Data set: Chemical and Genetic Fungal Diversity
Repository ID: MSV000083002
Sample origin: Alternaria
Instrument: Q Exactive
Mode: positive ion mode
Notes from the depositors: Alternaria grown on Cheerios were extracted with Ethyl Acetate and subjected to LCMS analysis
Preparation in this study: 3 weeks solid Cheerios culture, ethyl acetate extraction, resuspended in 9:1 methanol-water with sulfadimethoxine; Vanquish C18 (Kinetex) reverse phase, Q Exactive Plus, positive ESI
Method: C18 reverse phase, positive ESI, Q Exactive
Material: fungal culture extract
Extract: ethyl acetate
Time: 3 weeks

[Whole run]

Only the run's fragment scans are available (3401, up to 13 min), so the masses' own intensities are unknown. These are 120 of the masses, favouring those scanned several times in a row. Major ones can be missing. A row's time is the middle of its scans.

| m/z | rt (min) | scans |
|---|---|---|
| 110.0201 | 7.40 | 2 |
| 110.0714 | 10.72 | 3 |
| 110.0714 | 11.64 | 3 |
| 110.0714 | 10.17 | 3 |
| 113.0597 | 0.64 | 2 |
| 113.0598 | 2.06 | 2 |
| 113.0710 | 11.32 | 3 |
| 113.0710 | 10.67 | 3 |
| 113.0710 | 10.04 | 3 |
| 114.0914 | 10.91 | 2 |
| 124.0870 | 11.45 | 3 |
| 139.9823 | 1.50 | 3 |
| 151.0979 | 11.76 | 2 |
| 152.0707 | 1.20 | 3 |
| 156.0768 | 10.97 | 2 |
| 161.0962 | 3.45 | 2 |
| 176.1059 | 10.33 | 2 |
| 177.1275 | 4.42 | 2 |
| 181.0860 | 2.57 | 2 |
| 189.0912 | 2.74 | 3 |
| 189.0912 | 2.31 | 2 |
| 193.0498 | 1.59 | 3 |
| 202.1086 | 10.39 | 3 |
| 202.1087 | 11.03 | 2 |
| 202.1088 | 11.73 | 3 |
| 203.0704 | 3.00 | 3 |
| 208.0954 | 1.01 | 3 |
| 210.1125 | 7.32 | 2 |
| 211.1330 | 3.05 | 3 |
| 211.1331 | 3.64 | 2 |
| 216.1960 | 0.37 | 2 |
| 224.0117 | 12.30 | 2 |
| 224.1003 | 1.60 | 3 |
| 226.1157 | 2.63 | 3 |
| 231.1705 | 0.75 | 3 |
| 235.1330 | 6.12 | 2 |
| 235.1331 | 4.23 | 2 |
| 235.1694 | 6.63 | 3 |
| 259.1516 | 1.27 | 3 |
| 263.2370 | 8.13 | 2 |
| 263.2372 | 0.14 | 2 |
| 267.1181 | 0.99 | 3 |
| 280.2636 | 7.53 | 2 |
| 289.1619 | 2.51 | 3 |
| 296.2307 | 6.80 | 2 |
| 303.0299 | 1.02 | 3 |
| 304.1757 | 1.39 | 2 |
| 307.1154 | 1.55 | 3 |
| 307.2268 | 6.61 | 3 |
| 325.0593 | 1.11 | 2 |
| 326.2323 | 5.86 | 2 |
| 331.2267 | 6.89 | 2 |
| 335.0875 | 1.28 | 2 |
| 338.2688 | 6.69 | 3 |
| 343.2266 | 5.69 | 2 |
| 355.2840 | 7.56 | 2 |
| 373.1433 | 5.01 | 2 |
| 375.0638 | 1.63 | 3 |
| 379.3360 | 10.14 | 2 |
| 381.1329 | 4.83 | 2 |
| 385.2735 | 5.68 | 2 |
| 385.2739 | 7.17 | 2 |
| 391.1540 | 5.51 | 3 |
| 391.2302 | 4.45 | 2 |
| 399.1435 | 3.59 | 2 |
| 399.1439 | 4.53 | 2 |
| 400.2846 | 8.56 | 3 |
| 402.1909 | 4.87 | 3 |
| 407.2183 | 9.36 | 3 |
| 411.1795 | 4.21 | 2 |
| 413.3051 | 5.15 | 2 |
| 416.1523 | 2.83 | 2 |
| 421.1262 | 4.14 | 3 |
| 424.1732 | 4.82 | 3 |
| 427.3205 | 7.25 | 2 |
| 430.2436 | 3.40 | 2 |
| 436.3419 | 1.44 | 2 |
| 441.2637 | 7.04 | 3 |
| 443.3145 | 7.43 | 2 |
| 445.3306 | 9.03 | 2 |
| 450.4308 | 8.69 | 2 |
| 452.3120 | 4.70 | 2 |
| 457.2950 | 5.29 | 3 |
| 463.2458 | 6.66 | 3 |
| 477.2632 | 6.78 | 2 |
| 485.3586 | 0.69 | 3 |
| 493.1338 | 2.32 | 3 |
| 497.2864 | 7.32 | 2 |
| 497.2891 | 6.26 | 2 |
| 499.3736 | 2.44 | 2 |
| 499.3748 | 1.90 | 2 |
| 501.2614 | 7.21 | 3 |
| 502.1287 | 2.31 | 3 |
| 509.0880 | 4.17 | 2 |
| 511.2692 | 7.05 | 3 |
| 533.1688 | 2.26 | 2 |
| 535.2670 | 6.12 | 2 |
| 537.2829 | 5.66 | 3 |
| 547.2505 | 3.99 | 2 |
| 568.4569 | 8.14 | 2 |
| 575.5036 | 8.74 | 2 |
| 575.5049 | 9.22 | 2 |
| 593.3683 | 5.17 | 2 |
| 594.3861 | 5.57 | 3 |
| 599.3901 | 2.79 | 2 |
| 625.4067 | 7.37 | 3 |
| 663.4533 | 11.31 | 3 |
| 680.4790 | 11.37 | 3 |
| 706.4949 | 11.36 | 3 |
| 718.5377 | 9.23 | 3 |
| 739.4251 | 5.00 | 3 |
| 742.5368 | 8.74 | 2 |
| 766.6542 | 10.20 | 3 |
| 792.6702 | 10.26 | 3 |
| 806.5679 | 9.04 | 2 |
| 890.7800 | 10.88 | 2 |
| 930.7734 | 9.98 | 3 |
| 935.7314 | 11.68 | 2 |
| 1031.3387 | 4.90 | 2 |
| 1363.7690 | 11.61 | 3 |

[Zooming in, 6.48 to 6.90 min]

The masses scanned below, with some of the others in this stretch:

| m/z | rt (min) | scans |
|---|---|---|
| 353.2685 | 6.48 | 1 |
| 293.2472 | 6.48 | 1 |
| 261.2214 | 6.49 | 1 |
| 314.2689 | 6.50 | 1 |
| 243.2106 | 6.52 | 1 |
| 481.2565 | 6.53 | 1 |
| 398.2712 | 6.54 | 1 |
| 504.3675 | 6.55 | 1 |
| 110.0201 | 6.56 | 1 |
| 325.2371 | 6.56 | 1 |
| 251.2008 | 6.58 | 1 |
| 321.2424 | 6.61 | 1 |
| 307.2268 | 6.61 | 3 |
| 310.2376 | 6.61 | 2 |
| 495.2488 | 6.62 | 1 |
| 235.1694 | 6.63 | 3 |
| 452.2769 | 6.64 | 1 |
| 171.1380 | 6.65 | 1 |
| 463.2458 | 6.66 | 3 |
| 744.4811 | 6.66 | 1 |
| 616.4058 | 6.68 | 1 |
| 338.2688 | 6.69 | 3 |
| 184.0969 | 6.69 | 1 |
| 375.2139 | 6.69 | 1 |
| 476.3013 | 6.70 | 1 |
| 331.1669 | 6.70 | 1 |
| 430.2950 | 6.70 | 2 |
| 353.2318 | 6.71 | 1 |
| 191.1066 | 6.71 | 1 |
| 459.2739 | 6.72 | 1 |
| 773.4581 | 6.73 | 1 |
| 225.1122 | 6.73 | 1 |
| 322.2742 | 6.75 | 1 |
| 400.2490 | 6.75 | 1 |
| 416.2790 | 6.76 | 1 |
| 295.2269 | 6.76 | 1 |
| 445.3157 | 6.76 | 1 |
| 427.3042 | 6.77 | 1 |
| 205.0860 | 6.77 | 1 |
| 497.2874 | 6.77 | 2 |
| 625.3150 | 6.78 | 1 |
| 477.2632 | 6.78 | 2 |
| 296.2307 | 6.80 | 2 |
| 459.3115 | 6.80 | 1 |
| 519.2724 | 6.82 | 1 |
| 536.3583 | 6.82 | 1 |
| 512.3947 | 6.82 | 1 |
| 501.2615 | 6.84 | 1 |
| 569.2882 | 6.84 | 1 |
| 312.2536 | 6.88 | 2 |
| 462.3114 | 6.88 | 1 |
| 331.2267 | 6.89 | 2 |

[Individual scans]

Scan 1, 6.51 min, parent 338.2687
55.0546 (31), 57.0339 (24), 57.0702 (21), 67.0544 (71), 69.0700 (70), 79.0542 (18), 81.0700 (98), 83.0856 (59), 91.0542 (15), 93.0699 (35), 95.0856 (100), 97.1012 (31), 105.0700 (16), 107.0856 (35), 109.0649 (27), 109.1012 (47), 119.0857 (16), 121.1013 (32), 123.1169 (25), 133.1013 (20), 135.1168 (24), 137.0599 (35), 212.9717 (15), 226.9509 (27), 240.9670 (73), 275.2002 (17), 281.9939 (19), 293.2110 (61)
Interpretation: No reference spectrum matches. No confident formula. Losses from the precursor: C2H7N to 293.2110. By mass alone: 137.0599 C8H9O2+, 135.1168 C10H15+, 133.1013 C10H13+, 123.1169 C9H15+, 121.1013 C9H13+, 119.0857 C9H11+, 109.1012 C8H13+, 109.0649 C7H9O+, 107.0856 C8H11+, 105.0700 C8H9+, 97.1012 C7H13+, 95.0856 C7H11+, 93.0699 C7H9+, 91.0542 C7H7+, 83.0856 C6H11+, 81.0700 C6H9+, 79.0542 C6H7+, 69.0700 C5H9+, 67.0544 C5H7+, 57.0702 C4H9+, 57.0339 C3H5O+, 55.0546 C4H7+.

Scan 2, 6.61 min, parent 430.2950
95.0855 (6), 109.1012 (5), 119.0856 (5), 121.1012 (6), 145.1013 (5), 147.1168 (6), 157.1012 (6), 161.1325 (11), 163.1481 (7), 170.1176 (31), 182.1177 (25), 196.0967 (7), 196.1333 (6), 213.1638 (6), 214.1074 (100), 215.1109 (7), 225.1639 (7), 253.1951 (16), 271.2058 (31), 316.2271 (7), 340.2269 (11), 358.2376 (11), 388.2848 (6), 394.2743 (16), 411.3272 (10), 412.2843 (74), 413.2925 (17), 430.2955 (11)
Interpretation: C26H39NO4, [M+H]+: CCC(C)c1c(O)c(C(=O)C2C3C(C)CC(C)CC3C=CC2C2(C)OC2C)c(O)n1C or an isomer (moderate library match).
Annotated peaks:
- 95.0855 C7H11+
- 109.1012 C8H13+
- 119.0856 C9H11+
- 121.1012 C9H13+
- 145.1013 C11H13+
- 147.1168 C11H15+
- 161.1325 C12H17+
- 163.1481 C12H19+
- 170.1176 C9H16NO2+
- 182.1177 C10H16NO2+
- 196.0967 C10H14NO3+
- 196.1333 C11H18NO2+
- 213.1638 C16H21+
- 214.1074 C10H16NO4+
- 225.1639 C17H21+
- 316.2271 C20H30NO2+ loss of C6H10O2
- 340.2269 C22H30NO2+ loss of C4H10O2
- 358.2376 C22H32NO3+ loss of C4H8O
- 388.2848 C24H38NO3+ loss of C2H2O
- 394.2743 C26H36NO2+ loss of 2 H2O
- 412.2843 C26H38NO3+ loss of H2O
- 430.2955 C26H40NO4+ precursor

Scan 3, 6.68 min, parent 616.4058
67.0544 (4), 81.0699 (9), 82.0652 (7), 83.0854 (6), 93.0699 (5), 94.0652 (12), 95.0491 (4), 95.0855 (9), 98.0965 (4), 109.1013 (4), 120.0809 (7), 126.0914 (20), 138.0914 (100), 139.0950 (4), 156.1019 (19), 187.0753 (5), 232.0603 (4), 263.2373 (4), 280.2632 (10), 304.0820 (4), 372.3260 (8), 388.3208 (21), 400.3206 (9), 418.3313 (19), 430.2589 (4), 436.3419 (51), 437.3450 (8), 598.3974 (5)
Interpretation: C32H58NO10+; most likely C32H57NO10 as [M+H]+. No structure assigned. Estimated probability 0.89.
Annotated peaks:
- 67.0544 C5H7+
- 81.0699 C6H9+
- 82.0652 C5H8N+
- 83.0854 C6H11+
- 93.0699 C7H9+
- 94.0652 C6H8N+
- 95.0491 C6H7O+
- 95.0855 C7H11+
- 98.0965 C6H12N+
- 120.0809 C8H10N+
- 126.0914 C7H12NO+
- 138.0914 C8H12NO+
- 156.1019 C8H14NO2+
- 187.0753 C12H11O2+
- 232.0603 C12H10NO4+
- 263.2373 C18H31O+
- 280.2632 C18H34NO+
- 372.3260 C25H42NO+
- 388.3208 C25H42NO2+
- 418.3313 C26H44NO3+ loss of C6H14O7
- 436.3419 C26H46NO4+ loss of C6H12O6

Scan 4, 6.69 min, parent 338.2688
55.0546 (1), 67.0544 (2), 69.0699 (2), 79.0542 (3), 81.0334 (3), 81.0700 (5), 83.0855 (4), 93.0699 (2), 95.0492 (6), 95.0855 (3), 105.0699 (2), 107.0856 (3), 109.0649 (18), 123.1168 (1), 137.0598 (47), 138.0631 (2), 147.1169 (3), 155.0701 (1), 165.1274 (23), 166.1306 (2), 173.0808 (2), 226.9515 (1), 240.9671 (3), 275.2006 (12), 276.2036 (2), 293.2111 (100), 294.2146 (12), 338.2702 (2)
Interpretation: Composition C20H36NO3+; not identified further. Estimated probability 0.99.
Annotated peaks:
- 81.0700 C6H9+
- 95.0492 C6H7O+
- 109.0649 C7H9O+
- 137.0598 C8H9O2+
- 165.1274 C11H17O+ loss of C9H19NO2
- 275.2006 C18H27O2+
- 293.2111 C18H29O3+ loss of C2H7N
- 338.2702 C20H36NO3+ precursor

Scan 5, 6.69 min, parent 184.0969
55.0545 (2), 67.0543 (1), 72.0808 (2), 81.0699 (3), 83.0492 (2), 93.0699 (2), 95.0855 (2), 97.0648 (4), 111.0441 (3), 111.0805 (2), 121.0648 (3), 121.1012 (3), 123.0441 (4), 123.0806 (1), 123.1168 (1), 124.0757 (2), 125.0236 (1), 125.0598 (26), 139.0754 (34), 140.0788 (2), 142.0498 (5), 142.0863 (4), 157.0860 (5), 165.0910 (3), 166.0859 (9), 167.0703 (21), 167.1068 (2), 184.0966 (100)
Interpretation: Composition C9H14NO3+; not identified further. Estimated probability 1.00.
Annotated peaks:
- 55.0545 C4H7+ loss of C5H7NO3
- 67.0543 C5H7+ loss of C4H7NO3
- 72.0808 C4H10N+ loss of C5H4O3
- 81.0699 C6H9+ loss of C3H5NO3
- 83.0492 C5H7O+ loss of C4H7NO2
- 93.0699 C7H9+ loss of C2H5NO3
- 95.0855 C7H11+ loss of C2H3NO3
- 97.0648 C6H9O+ loss of C3H5NO2
- 111.0441 C6H7O2+ loss of C3H7NO
- 111.0805 C7H11O+ loss of C2H3NO2
- 121.0648 C8H9O+ loss of CH5NO2
- 123.0441 C7H7O2+ loss of C2H7NO
- 124.0757 C7H10NO+ loss of C2H4O2
- 125.0236 C6H5O3+ loss of C3H9N
- 125.0598 C7H9O2+ loss of C2H5NO
- 139.0754 C8H11O2+ loss of CH3NO
- 142.0498 C6H8NO3+ loss of C3H6
- 142.0863 C7H12NO2+ loss of C2H2O
- 157.0860 C8H13O3+ loss of HCN
- 166.0859 C9H12NO2+ loss of H2O
- 167.0703 C9H11O3+ loss of NH3
- 184.0966 C9H14NO3+ precursor

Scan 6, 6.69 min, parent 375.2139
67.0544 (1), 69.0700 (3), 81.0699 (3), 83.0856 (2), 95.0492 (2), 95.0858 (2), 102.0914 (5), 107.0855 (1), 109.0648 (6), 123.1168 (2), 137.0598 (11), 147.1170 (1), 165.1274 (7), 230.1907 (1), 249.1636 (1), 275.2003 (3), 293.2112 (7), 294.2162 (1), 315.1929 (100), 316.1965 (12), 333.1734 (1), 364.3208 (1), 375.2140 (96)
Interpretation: C20H32NaO5+; most likely C20H32O5 as [M+Na]+. No structure assigned. Estimated probability 0.96.
Possible structures for C20H32O5 [M+Na]+ (probability):
- CC(=O)OC1C(O)C2C(C)(C)CCCC2(C)C2C(=O)CC(C)OC12C 0.10
- 4-O-acetyl hygrophorone C12, CCCCCCCCCCCCC(=O)C1(O)C(=O)C=CC1OC(C)=O 0.05
- not listed 0.85
Annotated peaks:
- 109.0648 C7H9O+
- 137.0598 C8H9O2+
- 165.1274 C11H17O+
- 293.2112 C18H29O3+ loss of C2H3NaO2
- 315.1929 C18H28NaO3+ loss of C2H4O2
- 375.2140 C20H32NaO5+ precursor

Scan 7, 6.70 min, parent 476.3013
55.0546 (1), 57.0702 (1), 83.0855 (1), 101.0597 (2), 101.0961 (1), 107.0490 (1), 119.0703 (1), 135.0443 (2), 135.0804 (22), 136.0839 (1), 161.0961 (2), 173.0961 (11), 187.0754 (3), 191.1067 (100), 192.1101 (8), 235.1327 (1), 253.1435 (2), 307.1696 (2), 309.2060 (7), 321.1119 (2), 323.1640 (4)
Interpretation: [M+NH4]+ of C27H38O6, probably CCCCOCCOCC(O)COc1ccc(C(C)(C)c2ccc(OCC3CO3)cc2)cc1. Estimated probability 0.78. Class: Benzene and substituted derivatives.
Possible structures for C27H38O6 [M+NH4]+ (probability):
- CCCCOCCOCC(O)COc1ccc(C(C)(C)c2ccc(OCC3CO3)cc2)cc1 0.78
- not listed 0.22
Annotated peaks:
- 135.0804 C9H11O+
- 173.0961 C12H13O+
- 191.1067 C12H15O2+ from *C(C)(C)c1ccc(OCC2CO2)cc1
- 309.2060 C18H29O4+ from *C(C)(C)c1ccc(OCC(O)COCCOCCCC)cc1

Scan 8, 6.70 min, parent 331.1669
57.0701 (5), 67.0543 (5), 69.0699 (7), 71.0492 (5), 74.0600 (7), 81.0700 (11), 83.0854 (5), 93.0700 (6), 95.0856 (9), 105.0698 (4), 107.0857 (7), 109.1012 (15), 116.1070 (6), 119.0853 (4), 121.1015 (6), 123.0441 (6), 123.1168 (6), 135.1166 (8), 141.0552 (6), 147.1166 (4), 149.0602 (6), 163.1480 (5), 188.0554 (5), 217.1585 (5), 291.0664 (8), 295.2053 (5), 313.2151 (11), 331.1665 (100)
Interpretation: Tentative composition C18H28KO3+. This ion alone may not settle the call. Estimated probability 0.90.
Annotated peaks:
- 57.0701 C4H9+
- 67.0543 C5H7+
- 69.0699 C5H9+
- 71.0492 C4H7O+
- 81.0700 C6H9+
- 83.0854 C6H11+
- 93.0700 C7H9+
- 95.0856 C7H11+
- 105.0698 C8H9+
- 107.0857 C8H11+
- 109.1012 C8H13+
- 119.0853 C9H11+
- 121.1015 C9H13+
- 123.0441 C7H7O2+
- 123.1168 C9H15+
- 135.1166 C10H15+ loss of C8H13KO3
- 141.0552 C7H9O3+ loss of C11H19K
- 147.1166 C11H15+ loss of C7H13KO3
- 149.0602 C9H9O2+ loss of C9H19KO
- 163.1480 C12H19+ loss of C6H9KO3
- 217.1585 C15H21O+ loss of C3H7KO2
- 331.1665 C18H28KO3+ precursor

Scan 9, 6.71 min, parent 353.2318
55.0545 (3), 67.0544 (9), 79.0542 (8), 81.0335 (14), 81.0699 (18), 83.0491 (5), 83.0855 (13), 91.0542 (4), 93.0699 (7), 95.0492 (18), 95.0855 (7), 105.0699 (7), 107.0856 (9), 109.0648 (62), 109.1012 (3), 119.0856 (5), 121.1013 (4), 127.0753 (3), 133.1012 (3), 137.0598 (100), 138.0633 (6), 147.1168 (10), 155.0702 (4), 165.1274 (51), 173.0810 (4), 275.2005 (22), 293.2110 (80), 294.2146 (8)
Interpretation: Comes out with scan 6, and the two masses fit one molecule, C20H32O5, as [M+Na]+ there and [M+H]+ here. So this ion is probably C20H33O5+.
Annotated peaks:
- 67.0544 C5H7+
- 79.0542 C6H7+
- 81.0335 C5H5O+
- 81.0699 C6H9+
- 83.0491 C5H7O+
- 83.0855 C6H11+
- 93.0699 C7H9+
- 95.0492 C6H7O+
- 95.0855 C7H11+
- 105.0699 C8H9+
- 107.0856 C8H11+
- 109.0648 C7H9O+
- 119.0856 C9H11+
- 121.1013 C9H13+
- 137.0598 C8H9O2+
- 147.1168 C11H15+
- 155.0702 C8H11O3+ loss of C12H22O2
- 165.1274 C11H17O+ loss of C9H16O4
- 275.2005 C18H27O2+ loss of C2H6O3
- 293.2110 C18H29O3+ loss of C2H4O2

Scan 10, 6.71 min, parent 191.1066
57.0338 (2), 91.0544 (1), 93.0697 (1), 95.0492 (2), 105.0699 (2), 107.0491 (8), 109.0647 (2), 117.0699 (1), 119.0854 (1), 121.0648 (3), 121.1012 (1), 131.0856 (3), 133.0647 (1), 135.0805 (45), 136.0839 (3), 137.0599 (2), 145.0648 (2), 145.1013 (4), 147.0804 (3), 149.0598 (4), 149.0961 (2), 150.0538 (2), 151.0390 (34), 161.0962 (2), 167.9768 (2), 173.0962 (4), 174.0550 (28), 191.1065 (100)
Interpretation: Composition C12H15O2+; not identified further.

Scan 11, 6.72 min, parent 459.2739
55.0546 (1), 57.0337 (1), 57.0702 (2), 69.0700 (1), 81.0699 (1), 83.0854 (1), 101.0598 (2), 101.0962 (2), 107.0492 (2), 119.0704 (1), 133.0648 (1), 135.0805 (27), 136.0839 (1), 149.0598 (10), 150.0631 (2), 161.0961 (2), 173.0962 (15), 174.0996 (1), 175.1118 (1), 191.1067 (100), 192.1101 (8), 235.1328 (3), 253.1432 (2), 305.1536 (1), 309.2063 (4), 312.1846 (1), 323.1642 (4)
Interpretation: Appears at about the same time as scan 7, and the two masses fit one molecule, C27H38O6, as [M+NH4]+ there and [M+H]+ here. [M+H]+ of C27H38O6, probably CCCCOCCOCC(O)COc1ccc(C(C)(C)c2ccc(OCC3CO3)cc2)cc1. Estimated probability 0.71. Class: Benzene and substituted derivatives.
Possible structures for C27H38O6 [M+H]+ (probability):
- CCCCOCCOCC(O)COc1ccc(C(C)(C)c2ccc(OCC3CO3)cc2)cc1 0.71
- not listed 0.29
Annotated peaks:
- 135.0805 C9H11O+
- 149.0598 C9H9O2+ from *c1ccc(OCC2CO2)cc1
- 173.0962 C12H13O+
- 191.1067 C12H15O2+ from *C(C)(C)c1ccc(OCC2CO2)cc1
- 309.2063 C18H29O4+ from *C(C)(C)c1ccc(OCC(O)COCCOCCCC)cc1

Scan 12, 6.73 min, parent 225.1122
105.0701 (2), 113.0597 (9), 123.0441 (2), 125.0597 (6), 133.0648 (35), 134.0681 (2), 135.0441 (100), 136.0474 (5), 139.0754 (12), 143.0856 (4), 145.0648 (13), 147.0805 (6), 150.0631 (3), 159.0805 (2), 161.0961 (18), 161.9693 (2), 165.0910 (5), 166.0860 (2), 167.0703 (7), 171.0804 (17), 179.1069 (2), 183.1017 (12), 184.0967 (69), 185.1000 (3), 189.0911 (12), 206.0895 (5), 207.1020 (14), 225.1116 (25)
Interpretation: C12H17O4+; most likely C12H16O4 as [M+H]+. No structure assigned. Estimated probability 0.96.
Annotated peaks:
- 113.0597 C6H9O2+ loss of C6H8O2
- 125.0597 C7H9O2+ loss of C5H8O2
- 133.0648 C9H9O+ loss of C3H8O3
- 135.0441 C8H7O2+ loss of C4H10O2
- 139.0754 C8H11O2+ loss of C4H6O2
- 143.0856 C11H11+
- 145.0648 C10H9O+
- 147.0805 C10H11O+ loss of C2H6O3
- 161.0961 C11H13O+ loss of CH2O2 + H2O
- 165.0910 C10H13O2+ loss of C2H4O2
- 167.0703 C9H11O3+ loss of C3H6O
- 171.0804 C12H11O+ loss of 3 H2O
- 183.1017 C10H15O3+ loss of C2H2O
- 189.0911 C12H13O2+ loss of 2 H2O
- 207.1020 C12H15O3+ loss of H2O
- 225.1116 C12H17O4+ precursor

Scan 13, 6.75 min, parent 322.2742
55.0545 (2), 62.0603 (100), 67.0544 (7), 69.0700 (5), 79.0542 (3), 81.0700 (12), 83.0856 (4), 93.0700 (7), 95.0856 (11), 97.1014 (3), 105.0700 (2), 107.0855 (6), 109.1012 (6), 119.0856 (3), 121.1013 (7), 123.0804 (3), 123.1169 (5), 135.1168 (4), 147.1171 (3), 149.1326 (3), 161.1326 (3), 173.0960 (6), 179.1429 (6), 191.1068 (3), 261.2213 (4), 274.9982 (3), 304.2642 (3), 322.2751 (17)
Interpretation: Tentatively the lipid NAE 18:3 (C20H35NO2, [M+H]+). Estimated probability 0.96.
Annotated peaks:
- 62.0603 C2H8NO+
- 67.0544 C5H7+
- 69.0700 C5H9+
- 81.0700 C6H9+
- 83.0856 C6H11+
- 93.0700 C7H9+
- 95.0856 C7H11+
- 107.0855 C8H11+
- 109.1012 C8H13+
- 121.1013 C9H13+
- 123.1169 C9H15+ loss of C11H21NO2
- 135.1168 C10H15+ loss of C10H21NO2
- 173.0960 C12H13O+
- 179.1429 C12H19O+ loss of C8H17NO
- 322.2751 C20H36NO2+ precursor

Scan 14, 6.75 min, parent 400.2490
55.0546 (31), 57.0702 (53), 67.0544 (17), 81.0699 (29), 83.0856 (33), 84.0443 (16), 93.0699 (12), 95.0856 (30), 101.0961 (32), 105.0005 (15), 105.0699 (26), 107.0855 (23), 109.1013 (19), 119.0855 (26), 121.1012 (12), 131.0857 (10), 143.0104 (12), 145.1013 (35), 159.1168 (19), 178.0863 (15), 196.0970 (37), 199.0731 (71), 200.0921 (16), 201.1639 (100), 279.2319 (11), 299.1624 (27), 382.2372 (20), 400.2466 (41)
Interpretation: C24H34NO4+; most likely C24H33NO4 as [M+H]+. No structure assigned. Estimated probability 0.92.
Annotated peaks:
- 55.0546 C4H7+
- 57.0702 C4H9+
- 67.0544 C5H7+
- 81.0699 C6H9+
- 83.0856 C6H11+
- 84.0443 C4H6NO+
- 93.0699 C7H9+
- 95.0856 C7H11+
- 101.0961 C6H13O+
- 105.0699 C8H9+
- 107.0855 C8H11+
- 109.1013 C8H13+
- 119.0855 C9H11+
- 121.1012 C9H13+
- 131.0857 C10H11+
- 145.1013 C11H13+
- 159.1168 C12H15+
- 178.0863 C10H12NO2+
- 196.0970 C10H14NO3+
- 200.0921 C9H14NO4+
- 201.1639 C15H21+ loss of C9H13NO4
- 279.2319 C18H31O2+ loss of C6H3NO2
- 382.2372 C24H32NO3+ loss of H2O
- 400.2466 C24H34NO4+ precursor

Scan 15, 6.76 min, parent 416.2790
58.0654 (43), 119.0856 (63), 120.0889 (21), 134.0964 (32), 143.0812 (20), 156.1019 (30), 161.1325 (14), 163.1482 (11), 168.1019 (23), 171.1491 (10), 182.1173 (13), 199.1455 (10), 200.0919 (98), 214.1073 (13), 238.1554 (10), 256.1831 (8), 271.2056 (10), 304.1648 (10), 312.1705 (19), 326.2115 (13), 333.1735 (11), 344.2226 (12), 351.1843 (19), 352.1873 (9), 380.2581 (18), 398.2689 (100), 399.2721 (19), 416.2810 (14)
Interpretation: C25H38NO4+; most likely C25H37NO4 as [M+H]+. No structure assigned. Estimated probability 0.96.
Possible structures for C25H37NO4 [M+H]+ (probability):
- CC1CC(C)C2C(C=CC(C3(C)OC3C)C2C(=O)C2=C(O)C(C(C)C)N(C)C2=O)C1 0.27
- not listed 0.73
Annotated peaks:
- 58.0654 C3H8N+
- 119.0856 C9H11+
- 134.0964 C9H12N+
- 156.1019 C8H14NO2+
- 161.1325 C12H17+
- 163.1482 C12H19+
- 168.1019 C9H14NO2+
- 182.1173 C10H16NO2+
- 200.0919 C9H14NO4+
- 214.1073 C10H16NO4+
- 271.2056 C19H27O+ loss of C6H11NO3
- 326.2115 C21H28NO2+ loss of C4H10O2
- 344.2226 C21H30NO3+ loss of C4H8O
- 380.2581 C25H34NO2+ loss of 2 H2O
- 398.2689 C25H36NO3+ loss of H2O
- 416.2810 C25H38NO4+ precursor

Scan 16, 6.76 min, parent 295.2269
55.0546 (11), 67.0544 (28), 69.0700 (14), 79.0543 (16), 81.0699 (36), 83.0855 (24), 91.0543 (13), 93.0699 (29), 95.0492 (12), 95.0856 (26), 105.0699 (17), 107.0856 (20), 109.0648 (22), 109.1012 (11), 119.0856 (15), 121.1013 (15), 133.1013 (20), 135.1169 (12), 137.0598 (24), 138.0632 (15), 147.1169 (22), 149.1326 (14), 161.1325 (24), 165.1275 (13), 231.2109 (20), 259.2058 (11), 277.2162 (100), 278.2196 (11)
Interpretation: Composition C18H31O3+; not identified further. Estimated probability 1.00. Class: Fatty Acyls.
Annotated peaks:
- 55.0546 C4H7+
- 67.0544 C5H7+
- 69.0700 C5H9+
- 79.0543 C6H7+
- 81.0699 C6H9+
- 83.0855 C6H11+
- 91.0543 C7H7+
- 93.0699 C7H9+
- 95.0492 C6H7O+
- 95.0856 C7H11+
- 105.0699 C8H9+ loss of C10H22O3
- 107.0856 C8H11+ loss of C10H20O3
- 109.0648 C7H9O+ loss of C11H22O2
- 109.1012 C8H13+ loss of C10H18O3
- 119.0856 C9H11+ loss of C9H20O3
- 121.1013 C9H13+ loss of C9H18O3
- 133.1013 C10H13+ loss of C8H18O3
- 135.1169 C10H15+ loss of C8H16O3
- 137.0598 C8H9O2+ loss of C10H22O
- 147.1169 C11H15+ loss of C7H16O3
- 149.1326 C11H17+ loss of C7H14O3
- 161.1325 C12H17+ loss of C6H14O3
- 165.1275 C11H17O+ loss of C7H14O2
- 231.2109 C17H27+ loss of CH2O2 + H2O
- 259.2058 C18H27O+ loss of 2 H2O
- 277.2162 C18H29O2+ loss of H2O

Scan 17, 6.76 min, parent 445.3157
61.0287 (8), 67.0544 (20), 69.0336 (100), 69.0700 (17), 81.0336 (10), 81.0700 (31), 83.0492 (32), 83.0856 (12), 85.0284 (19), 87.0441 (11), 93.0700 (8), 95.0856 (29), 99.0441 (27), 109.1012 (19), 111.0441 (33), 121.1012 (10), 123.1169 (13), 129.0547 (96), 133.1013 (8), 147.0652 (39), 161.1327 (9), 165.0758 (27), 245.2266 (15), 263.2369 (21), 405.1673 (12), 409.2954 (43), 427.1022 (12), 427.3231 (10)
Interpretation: Tentatively the lipid FA 18:2 ester of mannitol (C24H44O7, [M+H]+). Estimated probability 0.51.
Annotated peaks:
- 61.0287 C2H5O2+
- 67.0544 C5H7+
- 69.0336 C4H5O+
- 69.0700 C5H9+
- 81.0336 C5H5O+
- 81.0700 C6H9+
- 83.0492 C5H7O+
- 83.0856 C6H11+
- 85.0284 C4H5O2+
- 87.0441 C4H7O2+
- 93.0700 C7H9+
- 95.0856 C7H11+
- 99.0441 C5H7O2+
- 109.1012 C8H13+
- 111.0441 C6H7O2+
- 121.1012 C9H13+
- 123.1169 C9H15+
- 129.0547 C6H9O3+
- 133.1013 C10H13+
- 147.0652 C6H11O4+
- 161.1327 C12H17+
- 165.0758 C6H13O5+
- 263.2369 C18H31O+ loss of C6H14O6
- 409.2954 C24H41O5+ loss of 2 H2O

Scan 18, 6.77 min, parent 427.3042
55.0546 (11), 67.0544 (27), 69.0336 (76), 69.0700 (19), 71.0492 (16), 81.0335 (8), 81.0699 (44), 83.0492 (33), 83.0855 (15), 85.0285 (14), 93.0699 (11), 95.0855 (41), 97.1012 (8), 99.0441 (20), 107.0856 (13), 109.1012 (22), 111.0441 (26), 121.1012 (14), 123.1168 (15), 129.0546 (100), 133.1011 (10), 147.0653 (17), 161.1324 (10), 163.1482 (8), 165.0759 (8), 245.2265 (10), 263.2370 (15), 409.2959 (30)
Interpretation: Elutes with scan 17, and together they fit one molecule, C24H44O7, as [M+H]+ there and [M+H-H2O]+ here. So this ion is probably C24H43O6+.
Possible structures (probability):
- CCCCCC=CCC=CCCCCCCCC(=O)OC(CO)C1OCC(O)C1O as [M+H]+ 0.09
- CCCCCCC(O)CC=CCCCCCCCC(=O)OC(CO)C1OCC(O)C1O as [M+H-H2O]+ 0.04
- not listed 0.87
Annotated peaks:
- 55.0546 C4H7+
- 67.0544 C5H7+
- 69.0336 C4H5O+
- 69.0700 C5H9+
- 71.0492 C4H7O+
- 81.0335 C5H5O+
- 81.0699 C6H9+
- 83.0492 C5H7O+
- 83.0855 C6H11+
- 85.0285 C4H5O2+
- 93.0699 C7H9+
- 95.0855 C7H11+
- 97.1012 C7H13+
- 99.0441 C5H7O2+
- 107.0856 C8H11+
- 109.1012 C8H13+
- 111.0441 C6H7O2+
- 121.1012 C9H13+
- 123.1168 C9H15+
- 129.0546 C6H9O3+
- 133.1011 C10H13+
- 147.0653 C6H11O4+
- 161.1324 C12H17+
- 163.1482 C12H19+
- 165.0759 C6H13O5+
- 245.2265 C18H29+ loss of C6H14O6
- 263.2370 C18H31O+ loss of C6H12O5
- 409.2959 C24H41O5+ loss of H2O

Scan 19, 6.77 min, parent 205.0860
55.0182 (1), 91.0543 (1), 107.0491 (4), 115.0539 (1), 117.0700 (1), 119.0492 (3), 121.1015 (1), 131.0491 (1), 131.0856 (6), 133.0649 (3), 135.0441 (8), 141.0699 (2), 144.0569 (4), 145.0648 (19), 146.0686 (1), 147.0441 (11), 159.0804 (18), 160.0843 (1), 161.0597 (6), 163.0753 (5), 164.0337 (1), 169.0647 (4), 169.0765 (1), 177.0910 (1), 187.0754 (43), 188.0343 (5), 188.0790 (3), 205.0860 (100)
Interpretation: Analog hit: 8-hydroxy-3-(4-oxopentyl)-3,4-dihydroisochromen-1-one | CC(=O)CCCC1Cc2cccc(O)c2C(=O)O1 | [M+H-H2O]+ | delta -26.0157 | -C2H2. That gives C12H13O3+. The link is tentative.
Annotated peaks:
- 55.0182 C3H3O+ loss of C9H10O2
- 107.0491 C7H7O+ loss of C5H6O2
- 117.0700 C9H9+ loss of C3H4O3
- 119.0492 C8H7O+ loss of C4H6O2
- 131.0491 C9H7O+ loss of C3H6O2
- 131.0856 C10H11+ loss of C2H2O3
- 133.0649 C9H9O+ loss of C3H4O2
- 135.0441 C8H7O2+ loss of C4H6O
- 141.0699 C11H9+ loss of CH2O2 + H2O
- 145.0648 C10H9O+ loss of C2H4O2
- 147.0441 C9H7O2+ loss of C3H6O
- 159.0804 C11H11O+ loss of CH2O2
- 161.0597 C10H9O2+ loss of C2H4O
- 163.0753 C10H11O2+ loss of C2H2O
- 169.0647 C12H9O+ loss of 2 H2O
- 187.0754 C12H11O2+ loss of H2O
- 205.0860 C12H13O3+ precursor

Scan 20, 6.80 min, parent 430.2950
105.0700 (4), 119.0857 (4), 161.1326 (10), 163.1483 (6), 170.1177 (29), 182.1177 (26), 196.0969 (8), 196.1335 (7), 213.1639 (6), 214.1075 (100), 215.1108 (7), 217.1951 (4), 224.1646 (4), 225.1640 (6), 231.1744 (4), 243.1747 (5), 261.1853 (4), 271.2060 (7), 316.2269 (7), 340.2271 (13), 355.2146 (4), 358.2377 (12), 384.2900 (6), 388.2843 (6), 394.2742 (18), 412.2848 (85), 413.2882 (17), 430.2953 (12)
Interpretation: C26H39NO4, [M+H]+, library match (level 2). SMILES CCC(C)c1c(O)c(C(=O)C2C3C(C)CC(C)CC3C=CC2C2(C)OC2C)c(O)n1C A positional isomer or stereoisomer could give the same spectrum.
Annotated peaks:
- 105.0700 C8H9+
- 119.0857 C9H11+
- 161.1326 C12H17+
- 163.1483 C12H19+
- 170.1177 C9H16NO2+ from *c1c(O)c(C(C)CC)n(C)c1O
- 182.1177 C10H16NO2+
- 196.0969 C10H14NO3+ from *C(=O)c1c(O)c(C(C)CC)n(C)c1O
- 196.1335 C11H18NO2+
- 213.1639 C16H21+
- 214.1075 C10H16NO4+
- 217.1951 C16H25+
- 224.1646 C13H22NO2+
- 225.1640 C17H21+
- 231.1744 C16H23O+ loss of C10H17NO3
- 243.1747 C17H23O+ loss of C9H17NO3
- 261.1853 C17H25O2+ from *C(=O)C1C2C(C)CC(C)CC2C=CC1C1(C)OC1C
- 316.2269 C20H30NO2+ loss of C6H10O2
- 340.2271 C22H30NO2+ loss of C4H10O2
- 358.2377 C22H32NO3+ from *C1C=CC2CC(C)CC(C)C2C1C(=O)c1c(O)c(C(C)CC)n(C)c1O
- 384.2900 C25H38NO2+ loss of CH2O2
- 388.2843 C24H38NO3+ loss of C2H2O
- 394.2742 C26H36NO2+ loss of 2 H2O
- 412.2848 C26H38NO3+ loss of H2O
- 430.2953 C26H40NO4+ precursor

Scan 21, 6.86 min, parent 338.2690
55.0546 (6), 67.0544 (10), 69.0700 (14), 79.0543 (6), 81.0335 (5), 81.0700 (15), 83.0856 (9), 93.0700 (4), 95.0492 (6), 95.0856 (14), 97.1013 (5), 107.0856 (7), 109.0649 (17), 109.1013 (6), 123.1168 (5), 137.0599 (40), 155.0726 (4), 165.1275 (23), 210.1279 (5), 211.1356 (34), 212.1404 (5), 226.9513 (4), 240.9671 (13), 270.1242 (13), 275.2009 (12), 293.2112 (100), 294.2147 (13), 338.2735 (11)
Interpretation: Composition C20H36NO3+; not identified further. Estimated probability 0.99.
Annotated peaks:
- 55.0546 C4H7+
- 67.0544 C5H7+
- 69.0700 C5H9+
- 79.0543 C6H7+
- 81.0335 C5H5O+
- 81.0700 C6H9+
- 83.0856 C6H11+
- 93.0700 C7H9+
- 95.0492 C6H7O+
- 95.0856 C7H11+
- 97.1013 C7H13+
- 107.0856 C8H11+
- 109.0649 C7H9O+
- 109.1013 C8H13+
- 123.1168 C9H15+
- 137.0599 C8H9O2+
- 165.1275 C11H17O+ loss of C9H19NO2
- 275.2009 C18H27O2+
- 293.2112 C18H29O3+ loss of C2H7N

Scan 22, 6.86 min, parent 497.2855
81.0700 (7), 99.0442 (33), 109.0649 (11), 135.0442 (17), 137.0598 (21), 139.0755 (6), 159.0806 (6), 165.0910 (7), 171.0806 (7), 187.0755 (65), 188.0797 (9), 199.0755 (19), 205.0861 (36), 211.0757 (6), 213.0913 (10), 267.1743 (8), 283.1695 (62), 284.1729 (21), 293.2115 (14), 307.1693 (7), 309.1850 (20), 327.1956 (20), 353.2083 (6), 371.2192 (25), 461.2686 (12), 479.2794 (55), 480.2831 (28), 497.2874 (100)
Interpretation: Tentative composition C28H42NaO6+. This scan alone may not settle the call. Estimated probability 0.64.
Annotated peaks:
- 81.0700 C6H9+
- 99.0442 C5H7O2+
- 109.0649 C7H9O+
- 135.0442 C8H7O2+
- 137.0598 C8H9O2+
- 139.0755 C8H11O2+
- 159.0806 C11H11O+
- 165.0910 C10H13O2+
- 171.0806 C12H11O+
- 187.0755 C12H11O2+
- 199.0755 C13H11O2+
- 205.0861 C12H13O3+
- 211.0757 C14H11O2+
- 213.0913 C14H13O2+
- 267.1743 C19H23O+
- 283.1695 C19H23O2+
- 293.2115 C18H29O3+
- 309.1850 C21H25O2+
- 327.1956 C21H27O3+ loss of C7H15NaO3
- 353.2083 C21H30NaO3+ loss of C7H12O3
- 371.2192 C21H32NaO4+ loss of C7H10O2
- 497.2874 C28H42NaO6+ precursor

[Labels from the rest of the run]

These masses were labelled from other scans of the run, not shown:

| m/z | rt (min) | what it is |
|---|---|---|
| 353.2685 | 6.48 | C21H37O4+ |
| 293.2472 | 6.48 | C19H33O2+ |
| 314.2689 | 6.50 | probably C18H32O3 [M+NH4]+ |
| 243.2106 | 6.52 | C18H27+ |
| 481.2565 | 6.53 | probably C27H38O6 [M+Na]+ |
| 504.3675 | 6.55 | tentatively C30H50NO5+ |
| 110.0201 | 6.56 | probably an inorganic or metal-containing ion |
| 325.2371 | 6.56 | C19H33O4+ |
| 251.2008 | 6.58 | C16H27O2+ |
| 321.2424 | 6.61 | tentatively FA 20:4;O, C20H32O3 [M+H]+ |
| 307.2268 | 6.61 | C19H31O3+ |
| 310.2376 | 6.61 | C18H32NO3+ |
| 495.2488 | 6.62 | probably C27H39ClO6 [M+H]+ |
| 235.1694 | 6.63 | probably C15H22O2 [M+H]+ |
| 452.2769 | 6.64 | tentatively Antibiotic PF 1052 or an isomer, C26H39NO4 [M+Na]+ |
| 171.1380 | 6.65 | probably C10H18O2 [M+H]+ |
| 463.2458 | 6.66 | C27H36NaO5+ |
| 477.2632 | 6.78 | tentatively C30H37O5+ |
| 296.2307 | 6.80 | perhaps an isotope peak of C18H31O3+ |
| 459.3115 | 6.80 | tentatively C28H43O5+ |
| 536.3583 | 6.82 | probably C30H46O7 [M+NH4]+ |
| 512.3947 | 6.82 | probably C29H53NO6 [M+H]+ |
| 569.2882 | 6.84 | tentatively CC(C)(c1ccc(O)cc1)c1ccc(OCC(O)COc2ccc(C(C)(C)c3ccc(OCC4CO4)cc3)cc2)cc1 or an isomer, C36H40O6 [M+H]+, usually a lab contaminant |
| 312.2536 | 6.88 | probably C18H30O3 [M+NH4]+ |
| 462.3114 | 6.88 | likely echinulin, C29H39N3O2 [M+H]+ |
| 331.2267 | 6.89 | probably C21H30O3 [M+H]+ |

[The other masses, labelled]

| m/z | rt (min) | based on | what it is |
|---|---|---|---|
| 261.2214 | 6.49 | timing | probably [M+H-2H2O]+ of the molecule that gives 314.2689 (C18H32O3) |
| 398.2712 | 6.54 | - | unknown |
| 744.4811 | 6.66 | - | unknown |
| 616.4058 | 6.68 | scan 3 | probably C32H57NO10 [M+H]+ |
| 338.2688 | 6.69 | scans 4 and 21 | C20H36NO3+ |
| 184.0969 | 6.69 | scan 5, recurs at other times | C9H14NO3+ (perhaps background, or a peak's tail) |
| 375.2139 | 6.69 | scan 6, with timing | probably [M+Na]+ of the molecule that gives 353.2318 (C20H32O5) |
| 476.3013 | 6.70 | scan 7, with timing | probably [M+NH4]+ of the molecule that gives 459.2739 (C27H38O6), usually a lab contaminant |
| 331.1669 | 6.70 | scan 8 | tentatively C18H28KO3+ |
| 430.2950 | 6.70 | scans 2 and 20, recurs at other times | putatively CCC(C)c1c(O)c(C(=O)C2C3C(C)CC(C)CC3C=CC2C2(C)OC2C)c(O)n1C, C26H39NO4 [M+H]+ (perhaps background, or a peak's tail) |
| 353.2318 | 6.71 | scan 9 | probably C20H32O5 [M+H]+ |
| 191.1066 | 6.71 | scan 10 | probably C12H15O2+ |
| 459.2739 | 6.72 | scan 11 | likely CCCCOCCOCC(O)COc1ccc(C(C)(C)c2ccc(OCC3CO3)cc2)cc1, C27H38O6 [M+H]+, usually a lab contaminant |
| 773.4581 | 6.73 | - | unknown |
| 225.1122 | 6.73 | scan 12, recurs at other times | probably C12H16O4 [M+H]+ (perhaps background, or a peak's tail) |
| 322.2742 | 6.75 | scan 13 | tentatively NAE 18:3, C20H35NO2 [M+H]+ |
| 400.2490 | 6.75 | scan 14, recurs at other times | probably C24H33NO4 [M+H]+ (perhaps background, or a peak's tail) |
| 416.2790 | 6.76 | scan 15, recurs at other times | probably C25H37NO4 [M+H]+ (perhaps background, or a peak's tail) |
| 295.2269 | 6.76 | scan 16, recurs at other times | C18H31O3+ (perhaps background, or a peak's tail) |
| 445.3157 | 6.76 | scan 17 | tentatively FA 18:2 ester of mannitol, C24H44O7 [M+H]+ |
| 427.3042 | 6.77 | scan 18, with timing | probably [M+H-H2O]+ of the molecule that gives 445.3157 (tentatively FA 18:2 ester of mannitol) |
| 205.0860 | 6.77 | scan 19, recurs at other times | C12H13O3+ (perhaps background, or a peak's tail) |
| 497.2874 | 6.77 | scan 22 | tentatively C28H42NaO6+ |
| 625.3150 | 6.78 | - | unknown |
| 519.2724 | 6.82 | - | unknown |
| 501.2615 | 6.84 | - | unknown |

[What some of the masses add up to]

- At 6.50 min, 2 masses probably come from one molecule, C18H32O3: 314.2689 [M+NH4]+ and 261.2214 [M+H-2H2O]+.
- At 6.71 min, 2 masses probably come from one molecule, C20H32O5: 353.2318 [M+H]+ and 375.2139 [M+Na]+.
- At 6.72 min, 2 masses probably come from one molecule, likely CCCCOCCOCC(O)COc1ccc(C(C)(C)c2ccc(OCC3CO3)cc2)cc1 (C27H38O6), usually a lab contaminant: 459.2739 [M+H]+ and 476.3013 [M+NH4]+.
- At 6.76 min, 2 masses probably come from one molecule, tentatively FA 18:2 ester of mannitol (C24H44O7): 445.3157 [M+H]+ and 427.3042 [M+H-H2O]+.